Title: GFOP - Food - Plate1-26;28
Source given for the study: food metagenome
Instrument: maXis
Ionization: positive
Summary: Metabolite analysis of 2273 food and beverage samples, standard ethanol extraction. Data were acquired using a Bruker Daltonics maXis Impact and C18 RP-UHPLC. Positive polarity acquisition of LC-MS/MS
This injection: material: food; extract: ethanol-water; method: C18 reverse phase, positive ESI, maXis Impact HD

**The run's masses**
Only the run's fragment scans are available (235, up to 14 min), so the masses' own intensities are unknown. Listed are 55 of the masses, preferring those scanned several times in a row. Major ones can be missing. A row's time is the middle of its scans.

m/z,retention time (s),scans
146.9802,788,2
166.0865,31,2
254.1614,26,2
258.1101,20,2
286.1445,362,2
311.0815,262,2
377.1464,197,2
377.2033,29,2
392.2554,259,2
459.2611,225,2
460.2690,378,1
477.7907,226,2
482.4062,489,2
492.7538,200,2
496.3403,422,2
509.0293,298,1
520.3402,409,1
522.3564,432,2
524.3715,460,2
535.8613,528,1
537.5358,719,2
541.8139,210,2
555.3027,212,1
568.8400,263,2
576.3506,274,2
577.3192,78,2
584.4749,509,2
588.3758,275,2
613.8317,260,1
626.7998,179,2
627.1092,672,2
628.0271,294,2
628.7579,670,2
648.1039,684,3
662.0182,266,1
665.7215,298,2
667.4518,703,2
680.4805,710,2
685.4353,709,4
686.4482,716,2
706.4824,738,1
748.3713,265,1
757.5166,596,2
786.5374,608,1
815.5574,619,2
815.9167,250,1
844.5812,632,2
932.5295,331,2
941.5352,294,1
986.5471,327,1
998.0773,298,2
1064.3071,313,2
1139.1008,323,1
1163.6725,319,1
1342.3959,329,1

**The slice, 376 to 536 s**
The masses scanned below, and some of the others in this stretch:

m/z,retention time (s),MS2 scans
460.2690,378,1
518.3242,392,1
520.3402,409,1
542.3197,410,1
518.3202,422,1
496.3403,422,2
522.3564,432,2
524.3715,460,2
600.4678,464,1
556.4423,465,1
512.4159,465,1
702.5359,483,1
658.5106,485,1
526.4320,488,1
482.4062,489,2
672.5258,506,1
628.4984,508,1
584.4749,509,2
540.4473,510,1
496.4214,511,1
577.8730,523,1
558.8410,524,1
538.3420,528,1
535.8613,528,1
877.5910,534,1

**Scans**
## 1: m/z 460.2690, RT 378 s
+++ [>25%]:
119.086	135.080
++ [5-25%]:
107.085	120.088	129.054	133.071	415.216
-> Best ion formula, uncertain: C26H38NO6+. This scan alone may not settle the call.
Peak formulas, by exact mass:
- 107.085 = C8H11+
- 119.086 = C9H11+
- 129.054 = C6H9O3+
- 135.080 = C9H11O+

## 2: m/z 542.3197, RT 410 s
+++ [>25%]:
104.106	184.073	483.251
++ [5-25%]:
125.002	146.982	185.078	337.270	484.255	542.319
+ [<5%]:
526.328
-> Best ion formula, uncertain: C26H50NNaO7P+. Class: Glycerophospholipids.
Peak formulas, by exact mass:
- 104.106 = C5H14NO+
- 146.982 = C2H5NaO4P+
- 337.270 = C19H38NaO3+
- 483.251 = C23H41NaO7P+ (C3H9N lost)
- 542.319 = C26H50NNaO7P+ precursor

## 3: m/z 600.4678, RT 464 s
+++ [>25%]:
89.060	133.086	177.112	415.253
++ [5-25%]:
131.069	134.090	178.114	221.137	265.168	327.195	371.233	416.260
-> Likely Polidocanol, CCCCCCCCCCCCOCCOCCOCCOCCOCCOCCOCCOCCOCCO or a close isomer (C30H62O10, [M+NH4]+). Class: Organooxygen compounds.
Peak formulas, by exact mass:
- 89.060 = C4H9O2+
- 133.086 = C6H13O3+
- 177.112 = C8H17O4+
- 415.253 = C18H39O10+

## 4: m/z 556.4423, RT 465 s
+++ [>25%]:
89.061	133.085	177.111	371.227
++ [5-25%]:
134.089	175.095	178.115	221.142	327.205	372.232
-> Likely Octaethylene glycol monododecyl ether, CCCCCCCCCCCCOCCOCCOCCOCCOCCOCCOCCOCCO or a close isomer (C28H58O9, [M+NH4]+). Class: Organooxygen compounds. This scan alone may not settle the call.
Peak formulas, by exact mass:
- 89.061 = C4H9O2+
- 133.085 = C6H13O3+
- 371.227 = C16H35O9+

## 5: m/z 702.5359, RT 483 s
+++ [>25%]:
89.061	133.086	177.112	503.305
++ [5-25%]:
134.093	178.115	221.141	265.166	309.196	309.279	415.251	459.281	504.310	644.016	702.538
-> Best ion formula, uncertain: C35H76NO12+.
Peak formulas, by exact mass:
- 133.086 = C6H13O3+
- 177.112 = C8H17O4+
- 309.279 = C20H37O2+
- 459.281 = C20H43O11+
- 503.305 = C22H47O12+
- 702.538 = C35H76NO12+ precursor
Chance of each structure for C35H72O12 [M+NH4]+:
- CCCCCCCCCCCCCOCCOCCOCCOCCOCCOCCOCCOCCOCCOCCOCCO 0.26
- CCCCCCCCCCCC(C)OCCOCCOCCOCCOCCOCCOCCOCCOCCOCCOCCO (in silico) 0.04
- other 0.70

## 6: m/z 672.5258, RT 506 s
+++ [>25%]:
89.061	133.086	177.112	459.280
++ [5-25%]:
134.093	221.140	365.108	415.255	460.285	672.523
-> Ion C34H74NO11+, likely [M+NH4]+ of C34H70O11; structure open. Class: Organooxygen compounds. This scan alone may not settle the call.
Peak formulas, by exact mass:
- 133.086 = C6H13O3+
- 177.112 = C8H17O4+
- 221.140 = C10H21O5+
- 415.255 = C18H39O10+
- 459.280 = C20H43O11+
- 672.523 = C34H74NO11+ precursor
Chance of each structure for C34H70O11 [M+NH4]+:
- CCCCCCCCCCCCCCOCCOCCOCCOCCOCCOCCOCCOCCOCCOCCO 0.22
- CCCCCCCCCCCCC(C)OCCOCCOCCOCCOCCOCCOCCOCCOCCOCCO (in silico) 0.04
- other 0.74

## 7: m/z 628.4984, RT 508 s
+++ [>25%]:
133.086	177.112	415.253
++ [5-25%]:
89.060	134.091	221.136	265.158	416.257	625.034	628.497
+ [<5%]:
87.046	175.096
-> Ion C32H70NO10+, likely [M+NH4]+ of C32H66O10; structure open. Class: Organooxygen compounds.
Peak formulas, by exact mass:
- 89.060 = C4H9O2+
- 133.086 = C6H13O3+
- 175.096 = C8H15O4+
- 177.112 = C8H17O4+
- 265.158 = C19H21O+
- 415.253 = C18H39O10+
- 628.497 = C32H70NO10+ precursor
Chance of each structure for C32H66O10 [M+NH4]+:
- CCCCCCCCCCCCCCOCCOCCOCCOCCOCCOCCOCCOCCOCCO 0.29
- CCCCCCCCCCCCC(C)OCCOCCOCCOCCOCCOCCOCCOCCOCCO (in silico) 0.04
- other 0.67

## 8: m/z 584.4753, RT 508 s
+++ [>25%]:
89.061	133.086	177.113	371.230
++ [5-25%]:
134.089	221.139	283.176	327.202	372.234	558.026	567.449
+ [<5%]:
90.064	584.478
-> Best ion formula, uncertain: C30H66NO9+. Class: Organooxygen compounds.
Peak formulas, by exact mass:
- 89.061 = C4H9O2+
- 133.086 = C6H13O3+
- 177.113 = C8H17O4+
- 221.139 = C10H21O5+
- 283.176 = C12H27O7+
- 327.202 = C14H31O8+
- 567.449 = C30H63O9+ (NH3 lost)
- 584.478 = C30H66NO9+ precursor
Chance of each structure for C30H62O9 [M+NH4]+:
- CCCCCCCCCCCCCCOCCOCCOCCOCCOCCOCCOCCOCCO 0.47
- other 0.53

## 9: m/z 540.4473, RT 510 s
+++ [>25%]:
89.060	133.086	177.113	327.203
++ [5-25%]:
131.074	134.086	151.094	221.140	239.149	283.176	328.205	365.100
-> Ion C28H62NO8+, likely [M+NH4]+ of C28H58O8; structure open.
Peak formulas, by exact mass:
- 239.149 = C10H23O6+
- 283.176 = C12H27O7+
- 327.203 = C14H31O8+
Chance of each structure for C28H58O8 [M+NH4]+:
- CCCCCCCCCCCCCCOCCOCCOCCOCCOCCOCCOCCO 0.51
- CCCCCCCCCCCCC(C)OCCOCCOCCOCCOCCOCCOCCO (in silico) 0.03
- other 0.46

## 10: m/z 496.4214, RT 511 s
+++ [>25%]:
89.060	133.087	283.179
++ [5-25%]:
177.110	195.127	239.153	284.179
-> Tentatively 3,6,9,12,15,18-Hexaoxadotriacontan-1-ol, CCCCCCCCCCCCCCOCCOCCOCCOCCOCCOCCO or a related isomer (C26H54O7, [M+NH4]+). This scan alone may not settle the call.

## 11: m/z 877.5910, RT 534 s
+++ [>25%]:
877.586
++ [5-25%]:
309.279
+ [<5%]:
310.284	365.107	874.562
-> Best ion formula, uncertain: C44H86NaO15+. This ion alone may not settle the call.
Peak formulas, by exact mass:
- 309.279 = C20H37O2+
- 877.586 = C44H86NaO15+ precursor

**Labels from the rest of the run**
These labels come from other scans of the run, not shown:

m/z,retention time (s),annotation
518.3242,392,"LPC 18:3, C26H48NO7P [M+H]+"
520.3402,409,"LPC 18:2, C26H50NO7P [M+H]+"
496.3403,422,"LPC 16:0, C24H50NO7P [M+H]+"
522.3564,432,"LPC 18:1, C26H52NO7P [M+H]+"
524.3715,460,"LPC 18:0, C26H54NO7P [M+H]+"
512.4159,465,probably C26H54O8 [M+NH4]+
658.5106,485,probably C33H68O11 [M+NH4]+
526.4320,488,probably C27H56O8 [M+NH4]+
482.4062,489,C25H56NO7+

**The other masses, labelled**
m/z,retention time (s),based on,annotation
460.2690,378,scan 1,tentatively C26H38NO6+
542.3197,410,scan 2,tentatively C26H50NNaO7P+
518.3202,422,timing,probably [M+Na]+ of the molecule that gives 496.3403 (LPC 16:0)
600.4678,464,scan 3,"likely Polidocanol or an isomer, C30H62O10 [M+NH4]+, usually a lab contaminant"
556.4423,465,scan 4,"likely Octaethylene glycol monododecyl ether or an isomer, C28H58O9 [M+NH4]+, usually a lab contaminant"
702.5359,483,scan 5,tentatively C35H76NO12+
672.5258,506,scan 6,probably C34H70O11 [M+NH4]+
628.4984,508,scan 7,probably C32H66O10 [M+NH4]+
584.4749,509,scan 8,tentatively C30H66NO9+
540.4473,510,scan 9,probably C28H58O8 [M+NH4]+
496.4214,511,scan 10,"tentatively 3,6,9,12,15,18-Hexaoxadotriacontan-1-ol or an isomer, C26H54O7 [M+NH4]+, usually a lab contaminant"
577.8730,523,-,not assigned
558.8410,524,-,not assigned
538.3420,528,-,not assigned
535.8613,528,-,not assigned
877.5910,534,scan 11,tentatively C44H86NaO15+

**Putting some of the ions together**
- At 422 s, 2 masses probably come from one molecule, LPC 16:0 (C24H50NO7P): 496.3403 [M+H]+ and 518.3202 [M+Na]+.